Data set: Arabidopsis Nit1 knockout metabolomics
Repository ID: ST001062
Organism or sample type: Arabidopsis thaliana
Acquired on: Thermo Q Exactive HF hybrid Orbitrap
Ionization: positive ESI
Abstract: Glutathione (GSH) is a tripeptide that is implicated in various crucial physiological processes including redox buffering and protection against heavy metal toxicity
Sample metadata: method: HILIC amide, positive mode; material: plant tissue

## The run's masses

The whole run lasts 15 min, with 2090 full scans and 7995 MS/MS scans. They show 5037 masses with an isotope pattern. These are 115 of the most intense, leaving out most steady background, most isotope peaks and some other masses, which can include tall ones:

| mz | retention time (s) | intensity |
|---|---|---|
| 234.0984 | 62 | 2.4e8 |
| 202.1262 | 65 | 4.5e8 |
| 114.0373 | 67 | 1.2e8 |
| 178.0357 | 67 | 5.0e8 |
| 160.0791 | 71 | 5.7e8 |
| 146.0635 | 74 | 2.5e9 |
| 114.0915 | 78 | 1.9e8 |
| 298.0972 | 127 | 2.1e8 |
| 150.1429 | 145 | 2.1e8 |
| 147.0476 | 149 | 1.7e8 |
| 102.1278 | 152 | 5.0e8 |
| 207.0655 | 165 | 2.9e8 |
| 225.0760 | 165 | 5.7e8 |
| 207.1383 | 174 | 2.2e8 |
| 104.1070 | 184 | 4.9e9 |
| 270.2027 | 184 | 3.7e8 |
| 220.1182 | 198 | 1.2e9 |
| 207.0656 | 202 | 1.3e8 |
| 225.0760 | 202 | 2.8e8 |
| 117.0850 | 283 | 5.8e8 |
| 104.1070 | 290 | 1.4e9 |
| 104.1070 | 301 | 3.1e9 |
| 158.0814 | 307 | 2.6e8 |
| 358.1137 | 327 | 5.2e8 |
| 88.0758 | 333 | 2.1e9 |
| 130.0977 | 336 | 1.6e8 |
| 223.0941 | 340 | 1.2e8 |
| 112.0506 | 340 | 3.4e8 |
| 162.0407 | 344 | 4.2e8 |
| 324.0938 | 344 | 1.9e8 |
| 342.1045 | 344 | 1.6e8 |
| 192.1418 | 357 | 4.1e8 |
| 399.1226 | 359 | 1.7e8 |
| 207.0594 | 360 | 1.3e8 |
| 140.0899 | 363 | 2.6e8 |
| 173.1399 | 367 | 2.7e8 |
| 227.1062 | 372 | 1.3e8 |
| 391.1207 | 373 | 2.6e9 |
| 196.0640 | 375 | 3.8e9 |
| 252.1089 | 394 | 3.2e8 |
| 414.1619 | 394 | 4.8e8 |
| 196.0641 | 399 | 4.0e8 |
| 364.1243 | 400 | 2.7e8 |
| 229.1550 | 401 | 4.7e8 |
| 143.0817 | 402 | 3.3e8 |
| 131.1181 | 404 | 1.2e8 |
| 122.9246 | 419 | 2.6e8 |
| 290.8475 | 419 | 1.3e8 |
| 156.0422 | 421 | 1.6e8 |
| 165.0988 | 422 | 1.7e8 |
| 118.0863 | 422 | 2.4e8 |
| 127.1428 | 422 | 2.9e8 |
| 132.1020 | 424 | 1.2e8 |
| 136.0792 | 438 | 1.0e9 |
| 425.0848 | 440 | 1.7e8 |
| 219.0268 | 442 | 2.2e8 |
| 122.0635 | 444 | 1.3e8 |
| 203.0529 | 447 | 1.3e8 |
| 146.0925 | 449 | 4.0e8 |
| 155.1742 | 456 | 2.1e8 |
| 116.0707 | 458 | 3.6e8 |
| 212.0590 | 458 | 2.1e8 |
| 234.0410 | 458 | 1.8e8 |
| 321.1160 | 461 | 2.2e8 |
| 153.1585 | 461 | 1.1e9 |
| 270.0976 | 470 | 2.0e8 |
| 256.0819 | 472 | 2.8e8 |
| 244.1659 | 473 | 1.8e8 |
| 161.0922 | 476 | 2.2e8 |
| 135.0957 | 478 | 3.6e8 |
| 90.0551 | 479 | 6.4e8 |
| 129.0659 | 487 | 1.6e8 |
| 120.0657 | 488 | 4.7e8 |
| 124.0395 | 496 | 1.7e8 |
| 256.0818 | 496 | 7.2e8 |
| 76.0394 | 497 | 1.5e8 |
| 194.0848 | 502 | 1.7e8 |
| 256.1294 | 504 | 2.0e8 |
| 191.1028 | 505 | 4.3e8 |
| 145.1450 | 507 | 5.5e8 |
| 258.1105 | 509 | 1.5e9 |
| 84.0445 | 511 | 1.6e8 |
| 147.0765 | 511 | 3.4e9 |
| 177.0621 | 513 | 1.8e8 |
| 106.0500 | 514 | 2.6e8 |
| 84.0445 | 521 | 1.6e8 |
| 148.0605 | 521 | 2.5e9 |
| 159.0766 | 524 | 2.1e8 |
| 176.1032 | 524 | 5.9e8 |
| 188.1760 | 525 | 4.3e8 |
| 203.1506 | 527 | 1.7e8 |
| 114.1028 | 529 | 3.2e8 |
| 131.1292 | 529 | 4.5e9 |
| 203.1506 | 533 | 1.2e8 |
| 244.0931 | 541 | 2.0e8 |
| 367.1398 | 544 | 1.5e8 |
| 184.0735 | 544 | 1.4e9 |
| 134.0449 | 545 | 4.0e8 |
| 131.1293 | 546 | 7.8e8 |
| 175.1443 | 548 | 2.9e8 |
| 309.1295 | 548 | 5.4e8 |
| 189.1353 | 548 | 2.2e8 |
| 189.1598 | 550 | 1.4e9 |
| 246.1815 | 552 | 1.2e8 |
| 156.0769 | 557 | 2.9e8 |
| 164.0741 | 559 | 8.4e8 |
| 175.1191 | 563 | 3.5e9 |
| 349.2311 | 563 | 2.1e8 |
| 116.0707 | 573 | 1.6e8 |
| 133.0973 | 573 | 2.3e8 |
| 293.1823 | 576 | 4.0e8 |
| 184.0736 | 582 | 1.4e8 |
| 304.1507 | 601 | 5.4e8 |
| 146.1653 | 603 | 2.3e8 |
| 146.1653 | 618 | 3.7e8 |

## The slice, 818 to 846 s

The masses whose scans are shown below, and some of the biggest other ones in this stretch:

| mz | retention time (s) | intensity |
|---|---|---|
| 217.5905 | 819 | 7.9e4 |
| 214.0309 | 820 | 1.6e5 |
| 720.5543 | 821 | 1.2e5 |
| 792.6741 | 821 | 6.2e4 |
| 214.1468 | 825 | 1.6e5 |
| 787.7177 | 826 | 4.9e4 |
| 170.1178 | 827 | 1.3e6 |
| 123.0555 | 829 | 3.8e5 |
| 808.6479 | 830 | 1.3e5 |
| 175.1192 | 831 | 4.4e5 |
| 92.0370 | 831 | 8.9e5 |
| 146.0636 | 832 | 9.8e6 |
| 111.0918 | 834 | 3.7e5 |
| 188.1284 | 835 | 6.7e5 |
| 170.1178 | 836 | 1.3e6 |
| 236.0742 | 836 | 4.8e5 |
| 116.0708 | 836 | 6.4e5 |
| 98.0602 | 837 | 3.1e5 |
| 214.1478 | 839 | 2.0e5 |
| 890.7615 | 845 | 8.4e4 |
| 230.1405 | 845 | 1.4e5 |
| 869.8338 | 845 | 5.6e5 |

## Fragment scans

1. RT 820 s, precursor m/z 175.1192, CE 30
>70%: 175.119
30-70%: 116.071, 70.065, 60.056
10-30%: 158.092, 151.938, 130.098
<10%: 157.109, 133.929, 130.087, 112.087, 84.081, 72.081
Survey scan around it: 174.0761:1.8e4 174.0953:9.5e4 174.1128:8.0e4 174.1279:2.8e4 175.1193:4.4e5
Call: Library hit: Arginine; C6H14N4O2; [M+H]+; C(CCN=C(N)N)C(N)C(=O)O.
Fragment ions:
- 70.065 = C4H8N+
- 72.081 = C4H10N+
- 112.087 = C5H10N3+ (CH5NO2 lost)
- 116.071 = C5H10NO2+ (*CCCC(N)C(=O)O)
- 130.098 = C5H12N3O+ (CH3NO lost)
- 157.109 = C6H13N4O+ (H2O lost)
- 158.092 = C6H12N3O2+ (NH3 lost)
- 175.119 = C6H15N4O2+ (precursor)

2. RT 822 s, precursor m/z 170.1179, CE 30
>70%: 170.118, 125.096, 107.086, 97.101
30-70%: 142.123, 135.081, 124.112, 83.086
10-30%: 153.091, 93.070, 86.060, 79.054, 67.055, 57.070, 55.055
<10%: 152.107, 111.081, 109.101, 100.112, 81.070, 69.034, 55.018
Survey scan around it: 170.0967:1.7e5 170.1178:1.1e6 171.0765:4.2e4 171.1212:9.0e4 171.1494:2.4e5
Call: The ion is C9H16NO2+.
Fragment ions:
- 55.018 = C3H3O+
- 55.055 = C4H7+
- 57.070 = C4H9+
- 67.055 = C5H7+
- 69.034 = C4H5O+
- 79.054 = C6H7+ (C3H9NO2 lost)
- 81.070 = C6H9+ (C3H7NO2 lost)
- 83.086 = C6H11+ (C3H5NO2 lost)
- 86.060 = C4H8NO+ (C5H8O lost)
- 93.070 = C7H9+ (C2H7NO2 lost)
- 97.101 = C7H13+ (C2H3NO2 lost)
- 100.112 = C6H14N+ (C3H2O2 lost)
- 107.086 = C8H11+ (CH5NO2 lost)
- 109.101 = C8H13+ (CH3NO2 lost)
- 111.081 = C7H11O+ (C2H5NO lost)
- 124.112 = C8H14N+ (CH2O2 lost)
- 125.096 = C8H13O+ (CH3NO lost)
- 135.081 = C9H11O+ (H2O + NH3 lost)
- 142.123 = C8H16NO+ (CO lost)
- 152.107 = C9H14NO+ (H2O lost)
- 153.091 = C9H13O2+ (NH3 lost)
- 170.118 = C9H16NO2+ (precursor)

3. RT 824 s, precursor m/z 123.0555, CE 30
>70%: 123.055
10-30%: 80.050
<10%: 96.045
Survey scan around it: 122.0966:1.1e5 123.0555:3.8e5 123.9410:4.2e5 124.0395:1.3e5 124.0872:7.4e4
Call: [M+H]+ of C6H6N2O: Nicotinamide, NC(=O)c1cccnc1.
Fragment ions:
- 80.050 = C5H6N+ (HNCO lost)
- 96.045 = C5H6NO+ (HCN lost)
- 123.055 = C6H7N2O+ (precursor)
Chance of each structure for C6H6N2O [M+H]+:
- 91% Nicotinamide, NC(=O)c1cccnc1
- 9% not listed

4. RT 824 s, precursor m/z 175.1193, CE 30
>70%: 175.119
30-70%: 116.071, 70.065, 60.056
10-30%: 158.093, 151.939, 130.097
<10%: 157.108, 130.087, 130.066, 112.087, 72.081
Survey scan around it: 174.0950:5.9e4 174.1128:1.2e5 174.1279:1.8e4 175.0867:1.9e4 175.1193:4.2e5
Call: Neutral formula C6H14N4O2 ([M+H]+); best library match Arginine, SMILES C(CN=C(N)N)CC(N)C(=O)O.
Fragment ions:
- 70.065 = C4H8N+
- 72.081 = C4H10N+
- 112.087 = C5H10N3+ (CH5NO2 lost)
- 116.071 = C5H10NO2+ (*CCCC(N)C(=O)O)
- 130.097 = C5H12N3O+ (CH3NO lost)
- 157.108 = C6H13N4O+ (H2O lost)
- 158.093 = C6H12N3O2+ (NH3 lost)
- 175.119 = C6H15N4O2+ (precursor)

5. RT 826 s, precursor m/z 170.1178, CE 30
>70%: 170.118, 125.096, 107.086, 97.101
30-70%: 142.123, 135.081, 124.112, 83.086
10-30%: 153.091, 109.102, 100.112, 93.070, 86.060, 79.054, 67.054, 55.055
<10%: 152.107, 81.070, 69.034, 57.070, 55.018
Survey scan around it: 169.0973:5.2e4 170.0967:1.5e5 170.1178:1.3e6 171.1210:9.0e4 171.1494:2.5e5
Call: The ion is C9H16NO2+.
Fragment ions:
- 55.018 = C3H3O+
- 55.055 = C4H7+
- 57.070 = C4H9+
- 67.054 = C5H7+
- 69.034 = C4H5O+
- 79.054 = C6H7+ (C3H9NO2 lost)
- 81.070 = C6H9+ (C3H7NO2 lost)
- 83.086 = C6H11+ (C3H5NO2 lost)
- 86.060 = C4H8NO+ (C5H8O lost)
- 93.070 = C7H9+ (C2H7NO2 lost)
- 97.101 = C7H13+ (C2H3NO2 lost)
- 100.112 = C6H14N+ (C3H2O2 lost)
- 107.086 = C8H11+ (CH5NO2 lost)
- 109.102 = C8H13+ (CH3NO2 lost)
- 124.112 = C8H14N+ (CH2O2 lost)
- 125.096 = C8H13O+ (CH3NO lost)
- 135.081 = C9H11O+ (H2O + NH3 lost)
- 142.123 = C8H16NO+ (CO lost)
- 152.107 = C9H14NO+ (H2O lost)
- 153.091 = C9H13O2+ (NH3 lost)
- 170.118 = C9H16NO2+ (precursor)

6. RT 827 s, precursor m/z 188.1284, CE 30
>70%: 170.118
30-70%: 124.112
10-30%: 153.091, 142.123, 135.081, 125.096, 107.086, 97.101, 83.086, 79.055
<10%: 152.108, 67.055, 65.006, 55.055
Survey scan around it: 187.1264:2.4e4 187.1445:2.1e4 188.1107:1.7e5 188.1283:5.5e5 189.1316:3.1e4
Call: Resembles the [M+H]+ spectrum of Azelaic acid (O=C(O)CCCCCCCC(=O)O, m/z 189.1121); the precursor differs by +HN -O. Ion C9H18NO3+, neutral C9H17NO3. Treat the relationship as a lead only.
Fragment ions:
- 55.055 = C4H7+
- 67.055 = C5H7+
- 79.055 = C6H7+
- 83.086 = C6H11+
- 97.101 = C7H13+ (C2H5NO3 lost)
- 107.086 = C8H11+
- 124.112 = C8H14N+ (CH2O2 + H2O lost)
- 125.096 = C8H13O+ (CH5NO2 lost)
- 135.081 = C9H11O+ (2 H2O + NH3 lost)
- 142.123 = C8H16NO+ (CH2O2 lost)
- 152.108 = C9H14NO+ (2 H2O lost)
- 153.091 = C9H13O2+ (H2O + NH3 lost)
- 170.118 = C9H16NO2+ (H2O lost)

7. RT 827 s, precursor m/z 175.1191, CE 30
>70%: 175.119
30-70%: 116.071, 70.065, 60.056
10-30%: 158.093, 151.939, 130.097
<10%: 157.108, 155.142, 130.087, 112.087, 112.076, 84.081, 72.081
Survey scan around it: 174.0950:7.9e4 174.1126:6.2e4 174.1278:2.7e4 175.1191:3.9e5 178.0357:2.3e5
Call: Level 2: Arginine | C6H14N4O2 | [M+H]+ | NC(N)=NCCCC(N)C(=O)O.
Fragment ions:
- 70.065 = C4H8N+
- 72.081 = C4H10N+
- 112.087 = C5H10N3+ (CH5NO2 lost)
- 116.071 = C5H10NO2+ (*CCCC(N)C(=O)O)
- 130.097 = C5H12N3O+ (CH3NO lost)
- 157.108 = C6H13N4O+ (H2O lost)
- 158.093 = C6H12N3O2+ (NH3 lost)
- 175.119 = C6H15N4O2+ (precursor)

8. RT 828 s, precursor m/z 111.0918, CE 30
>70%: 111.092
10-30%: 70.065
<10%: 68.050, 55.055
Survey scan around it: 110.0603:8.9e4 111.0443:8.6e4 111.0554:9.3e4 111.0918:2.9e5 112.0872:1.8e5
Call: The ion is C6H11N2+.
Fragment ions:
- 55.055 = C4H7+ (C2H4N2 lost)
- 68.050 = C4H6N+ (C2H5N lost)
- 70.065 = C4H8N+ (C2H3N lost)
- 111.092 = C6H11N2+ (precursor)

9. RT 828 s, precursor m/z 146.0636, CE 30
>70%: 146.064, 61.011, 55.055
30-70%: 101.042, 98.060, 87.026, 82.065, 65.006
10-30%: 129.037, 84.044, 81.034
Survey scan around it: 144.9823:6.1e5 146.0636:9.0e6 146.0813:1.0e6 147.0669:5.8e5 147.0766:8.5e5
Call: The ion is C6H12NOS+.
Fragment ions:
- 55.055 = C4H7+ (C2H5NOS lost)
- 61.011 = C2H5S+ (C4H7NO lost)
- 65.006 = CH5OS+ (C5H7N lost)
- 81.034 = C5H5O+
- 82.065 = C5H8N+ (CH4OS lost)
- 84.044 = C4H6NO+ (C2H6S lost)
- 87.026 = C4H7S+ (C2H5NO lost)
- 98.060 = C5H8NO+ (CH4S lost)
- 101.042 = C5H9S+ (CH3NO lost)
- 129.037 = C6H9OS+ (NH3 lost)
- 146.064 = C6H12NOS+ (precursor)

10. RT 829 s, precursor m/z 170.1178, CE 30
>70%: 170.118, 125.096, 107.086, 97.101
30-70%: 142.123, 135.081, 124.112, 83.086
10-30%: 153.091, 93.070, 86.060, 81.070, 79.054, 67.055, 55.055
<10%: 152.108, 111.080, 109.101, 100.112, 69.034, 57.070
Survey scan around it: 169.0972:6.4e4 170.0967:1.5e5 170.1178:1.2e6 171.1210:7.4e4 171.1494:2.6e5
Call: The ion is C9H16NO2+.
Fragment ions:
- 55.055 = C4H7+
- 57.070 = C4H9+
- 67.055 = C5H7+
- 69.034 = C4H5O+
- 79.054 = C6H7+ (C3H9NO2 lost)
- 81.070 = C6H9+ (C3H7NO2 lost)
- 83.086 = C6H11+ (C3H5NO2 lost)
- 86.060 = C4H8NO+ (C5H8O lost)
- 93.070 = C7H9+ (C2H7NO2 lost)
- 97.101 = C7H13+ (C2H3NO2 lost)
- 100.112 = C6H14N+ (C3H2O2 lost)
- 107.086 = C8H11+ (CH5NO2 lost)
- 109.101 = C8H13+ (CH3NO2 lost)
- 111.080 = C7H11O+ (C2H5NO lost)
- 124.112 = C8H14N+ (CH2O2 lost)
- 125.096 = C8H13O+ (CH3NO lost)
- 135.081 = C9H11O+ (H2O + NH3 lost)
- 142.123 = C8H16NO+ (CO lost)
- 152.108 = C9H14NO+ (H2O lost)
- 153.091 = C9H13O2+ (NH3 lost)
- 170.118 = C9H16NO2+ (precursor)

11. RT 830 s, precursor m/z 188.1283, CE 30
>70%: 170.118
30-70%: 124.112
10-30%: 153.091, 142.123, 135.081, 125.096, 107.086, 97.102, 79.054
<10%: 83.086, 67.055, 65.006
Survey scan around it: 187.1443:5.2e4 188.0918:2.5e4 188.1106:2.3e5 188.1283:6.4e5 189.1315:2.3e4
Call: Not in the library, but it fragments like Azelaic acid (O=C(O)CCCCCCCC(=O)O) offset by -0.9840 = +HN -O. So [M+H]+ of C9H17NO3. The formula is firmer than the structure.
Fragment ions:
- 67.055 = C5H7+
- 79.054 = C6H7+
- 83.086 = C6H11+
- 97.102 = C7H13+ (C2H5NO3 lost)
- 107.086 = C8H11+
- 124.112 = C8H14N+ (CH2O2 + H2O lost)
- 125.096 = C8H13O+ (CH5NO2 lost)
- 135.081 = C9H11O+ (2 H2O + NH3 lost)
- 142.123 = C8H16NO+ (CH2O2 lost)
- 153.091 = C9H13O2+ (H2O + NH3 lost)
- 170.118 = C9H16NO2+ (H2O lost)

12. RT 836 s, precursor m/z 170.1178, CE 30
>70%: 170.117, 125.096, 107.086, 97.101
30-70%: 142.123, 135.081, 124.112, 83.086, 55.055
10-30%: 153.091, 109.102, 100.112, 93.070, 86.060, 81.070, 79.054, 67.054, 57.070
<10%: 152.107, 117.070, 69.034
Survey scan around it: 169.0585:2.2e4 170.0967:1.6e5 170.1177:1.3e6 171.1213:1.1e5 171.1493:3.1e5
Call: The ion is C9H16NO2+.
Fragment ions:
- 55.055 = C4H7+
- 57.070 = C4H9+
- 67.054 = C5H7+
- 69.034 = C4H5O+
- 79.054 = C6H7+ (C3H9NO2 lost)
- 81.070 = C6H9+ (C3H7NO2 lost)
- 83.086 = C6H11+ (C3H5NO2 lost)
- 86.060 = C4H8NO+ (C5H8O lost)
- 93.070 = C7H9+ (C2H7NO2 lost)
- 97.101 = C7H13+ (C2H3NO2 lost)
- 100.112 = C6H14N+ (C3H2O2 lost)
- 107.086 = C8H11+ (CH5NO2 lost)
- 109.102 = C8H13+ (CH3NO2 lost)
- 117.070 = C9H9+ (2 H2O + NH3 lost)
- 124.112 = C8H14N+ (CH2O2 lost)
- 125.096 = C8H13O+ (CH3NO lost)
- 135.081 = C9H11O+ (H2O + NH3 lost)
- 142.123 = C8H16NO+ (CO lost)
- 152.107 = C9H14NO+ (H2O lost)
- 153.091 = C9H13O2+ (NH3 lost)
- 170.117 = C9H16NO2+ (precursor)

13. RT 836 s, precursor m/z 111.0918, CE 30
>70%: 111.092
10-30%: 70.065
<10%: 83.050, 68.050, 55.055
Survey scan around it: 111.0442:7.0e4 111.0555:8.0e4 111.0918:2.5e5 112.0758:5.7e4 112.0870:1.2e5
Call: The ion is C6H11N2+.
Fragment ions:
- 55.055 = C4H7+ (C2H4N2 lost)
- 68.050 = C4H6N+ (C2H5N lost)
- 70.065 = C4H8N+ (C2H3N lost)
- 111.092 = C6H11N2+ (precursor)

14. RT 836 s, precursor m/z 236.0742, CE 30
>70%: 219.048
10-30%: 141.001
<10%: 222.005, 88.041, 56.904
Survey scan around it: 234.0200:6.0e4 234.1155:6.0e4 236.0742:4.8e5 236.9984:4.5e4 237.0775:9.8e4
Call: The ion is C12H14NO2S+.
Fragment ions:
- 141.001 = C6H5O2S+ (C6H9N lost)
- 219.048 = C12H11O2S+ (NH3 lost)

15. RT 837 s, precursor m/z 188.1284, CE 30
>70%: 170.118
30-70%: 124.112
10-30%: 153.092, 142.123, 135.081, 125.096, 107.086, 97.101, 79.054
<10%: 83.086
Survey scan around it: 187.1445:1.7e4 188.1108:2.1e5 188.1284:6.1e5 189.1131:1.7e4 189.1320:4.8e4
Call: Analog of Azelaic acid (O=C(O)CCCCCCCC(=O)O); mass difference -0.9840, +HN -O. That gives C9H17NO3 ([M+H]+). The link is tentative.
Fragment ions:
- 79.054 = C6H7+
- 83.086 = C6H11+
- 97.101 = C7H13+ (C2H5NO3 lost)
- 107.086 = C8H11+
- 124.112 = C8H14N+ (CH2O2 + H2O lost)
- 125.096 = C8H13O+ (CH5NO2 lost)
- 135.081 = C9H11O+ (2 H2O + NH3 lost)
- 142.123 = C8H16NO+ (CH2O2 lost)
- 153.092 = C9H13O2+ (H2O + NH3 lost)
- 170.118 = C9H16NO2+ (H2O lost)

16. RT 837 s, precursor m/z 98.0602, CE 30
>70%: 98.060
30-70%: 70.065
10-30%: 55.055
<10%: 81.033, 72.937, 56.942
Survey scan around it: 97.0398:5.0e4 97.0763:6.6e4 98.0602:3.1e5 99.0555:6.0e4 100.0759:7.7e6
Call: The ion is C5H8NO+. Possibly formed in the source.
Fragment ions:
- 55.055 = C4H7+ (HNCO lost)
- 70.065 = C4H8N+ (CO lost)
- 81.033 = C5H5O+ (NH3 lost)
- 98.060 = C5H8NO+ (precursor)

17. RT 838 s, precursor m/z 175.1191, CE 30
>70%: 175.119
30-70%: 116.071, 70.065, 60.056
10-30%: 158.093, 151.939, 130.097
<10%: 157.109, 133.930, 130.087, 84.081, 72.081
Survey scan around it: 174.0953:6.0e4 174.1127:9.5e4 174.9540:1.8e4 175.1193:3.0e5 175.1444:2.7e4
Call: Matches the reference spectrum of Arginine. Formula C6H14N4O2, ion [M+H]+, structure NC(N)=NCCCC(N)C(=O)O.
Fragment ions:
- 70.065 = C4H8N+
- 72.081 = C4H10N+
- 116.071 = C5H10NO2+ (*CCCC(N)C(=O)O)
- 130.097 = C5H12N3O+ (CH3NO lost)
- 157.109 = C6H13N4O+ (H2O lost)
- 158.093 = C6H12N3O2+ (NH3 lost)
- 175.119 = C6H15N4O2+ (precursor)

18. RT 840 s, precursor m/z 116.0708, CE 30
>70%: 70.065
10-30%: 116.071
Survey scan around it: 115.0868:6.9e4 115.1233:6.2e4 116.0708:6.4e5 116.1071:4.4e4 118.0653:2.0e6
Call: The ion is C5H10NO2+. Possibly formed in the source.
Fragment ions:
- 70.065 = C4H8N+ (CH2O2 lost)
- 116.071 = C5H10NO2+ (precursor)

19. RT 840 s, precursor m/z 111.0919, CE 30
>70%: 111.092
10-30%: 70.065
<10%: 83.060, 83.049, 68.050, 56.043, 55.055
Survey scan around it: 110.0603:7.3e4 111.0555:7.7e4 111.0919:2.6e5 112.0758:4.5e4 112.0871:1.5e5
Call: The ion is C6H11N2+.
Fragment ions:
- 55.055 = C4H7+ (C2H4N2 lost)
- 68.050 = C4H6N+ (C2H5N lost)
- 70.065 = C4H8N+ (C2H3N lost)
- 83.060 = C4H7N2+ (C2H4 lost)
- 111.092 = C6H11N2+ (precursor)

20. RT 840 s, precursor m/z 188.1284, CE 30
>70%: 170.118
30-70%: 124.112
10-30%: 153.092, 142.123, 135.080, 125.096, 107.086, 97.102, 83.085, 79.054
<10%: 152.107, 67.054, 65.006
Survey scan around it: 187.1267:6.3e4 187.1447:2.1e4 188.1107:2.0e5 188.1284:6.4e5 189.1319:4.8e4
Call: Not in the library, but it fragments like Azelaic acid (O=C(O)CCCCCCCC(=O)O) offset by -0.9840 = +HN -O. Formula C9H17NO3, [M+H]+. The link is tentative.
Fragment ions:
- 67.054 = C5H7+
- 79.054 = C6H7+
- 83.085 = C6H11+
- 97.102 = C7H13+ (C2H5NO3 lost)
- 107.086 = C8H11+
- 124.112 = C8H14N+ (CH2O2 + H2O lost)
- 125.096 = C8H13O+ (CH5NO2 lost)
- 135.080 = C9H11O+ (2 H2O + NH3 lost)
- 142.123 = C8H16NO+ (CH2O2 lost)
- 152.107 = C9H14NO+ (2 H2O lost)
- 153.092 = C9H13O2+ (H2O + NH3 lost)
- 170.118 = C9H16NO2+ (H2O lost)

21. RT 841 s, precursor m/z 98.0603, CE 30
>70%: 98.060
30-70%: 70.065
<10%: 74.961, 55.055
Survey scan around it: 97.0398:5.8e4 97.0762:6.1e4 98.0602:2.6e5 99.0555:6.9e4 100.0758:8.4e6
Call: The ion is C5H8NO+. Possibly formed in the source.
Fragment ions:
- 55.055 = C4H7+ (HNCO lost)
- 70.065 = C4H8N+ (CO lost)
- 98.060 = C5H8NO+ (precursor)

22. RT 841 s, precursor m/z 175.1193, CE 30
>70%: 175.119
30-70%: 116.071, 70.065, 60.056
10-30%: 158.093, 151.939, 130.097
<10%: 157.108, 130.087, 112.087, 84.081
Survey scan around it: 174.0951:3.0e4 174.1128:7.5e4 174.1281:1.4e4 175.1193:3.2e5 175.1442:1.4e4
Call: Arginine, C6H14N4O2, [M+H]+, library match (level 2). SMILES NC(N)=NCCCC(N)C(=O)O.
Fragment ions:
- 70.065 = C4H8N+
- 112.087 = C5H10N3+ (CH5NO2 lost)
- 116.071 = C5H10NO2+ (*CCCC(N)C(=O)O)
- 130.097 = C5H12N3O+ (CH3NO lost)
- 157.108 = C6H13N4O+ (H2O lost)
- 158.093 = C6H12N3O2+ (NH3 lost)
- 175.119 = C6H15N4O2+ (precursor)

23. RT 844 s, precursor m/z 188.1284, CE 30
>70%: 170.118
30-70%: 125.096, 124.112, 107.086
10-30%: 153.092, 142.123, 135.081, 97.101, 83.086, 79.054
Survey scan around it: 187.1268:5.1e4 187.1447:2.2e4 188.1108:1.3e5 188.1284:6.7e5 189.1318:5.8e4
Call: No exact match. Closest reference: Azelaic acid, O=C(O)CCCCCCCC(=O)O ([M+H]+ 189.1121), shifted by -0.9840 (+HN -O). Likely C9H17NO3, observed as [M+H]+. The link is tentative.
Fragment ions:
- 79.054 = C6H7+
- 83.086 = C6H11+
- 97.101 = C7H13+ (C2H5NO3 lost)
- 107.086 = C8H11+
- 124.112 = C8H14N+ (CH2O2 + H2O lost)
- 125.096 = C8H13O+ (CH5NO2 lost)
- 135.081 = C9H11O+ (2 H2O + NH3 lost)
- 142.123 = C8H16NO+ (CH2O2 lost)
- 153.092 = C9H13O2+ (H2O + NH3 lost)
- 170.118 = C9H16NO2+ (H2O lost)

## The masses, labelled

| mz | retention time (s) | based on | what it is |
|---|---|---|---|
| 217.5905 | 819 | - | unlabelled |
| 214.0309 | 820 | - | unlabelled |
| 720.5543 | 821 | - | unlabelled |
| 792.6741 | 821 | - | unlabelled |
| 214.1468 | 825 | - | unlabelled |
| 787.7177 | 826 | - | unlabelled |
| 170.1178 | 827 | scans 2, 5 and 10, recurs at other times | C9H16NO2+ (perhaps background, or a peak's tail) |
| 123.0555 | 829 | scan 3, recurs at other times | Nicotinamide, C6H6N2O [M+H]+ (perhaps background, or a peak's tail) |
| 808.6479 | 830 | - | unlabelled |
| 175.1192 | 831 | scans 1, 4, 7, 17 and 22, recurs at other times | putatively Arginine, C6H14N4O2 [M+H]+ (perhaps background, or a peak's tail) |
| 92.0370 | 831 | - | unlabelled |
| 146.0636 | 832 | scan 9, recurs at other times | C6H12NOS+ (perhaps background, or a peak's tail) |
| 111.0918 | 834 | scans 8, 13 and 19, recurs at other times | C6H11N2+ (perhaps background, or a peak's tail) |
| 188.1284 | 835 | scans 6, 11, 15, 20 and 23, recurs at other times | probably C9H17NO3 [M+H]+ (perhaps background, or a peak's tail) |
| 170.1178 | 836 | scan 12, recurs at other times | C9H16NO2+ (perhaps background, or a peak's tail) |
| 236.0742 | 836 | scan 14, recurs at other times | C12H14NO2S+ (perhaps background, or a peak's tail) |
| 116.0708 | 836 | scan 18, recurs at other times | C5H10NO2+ (perhaps background, or a peak's tail) |
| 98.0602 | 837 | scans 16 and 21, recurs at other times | C5H8NO+ (perhaps background, or a peak's tail) |
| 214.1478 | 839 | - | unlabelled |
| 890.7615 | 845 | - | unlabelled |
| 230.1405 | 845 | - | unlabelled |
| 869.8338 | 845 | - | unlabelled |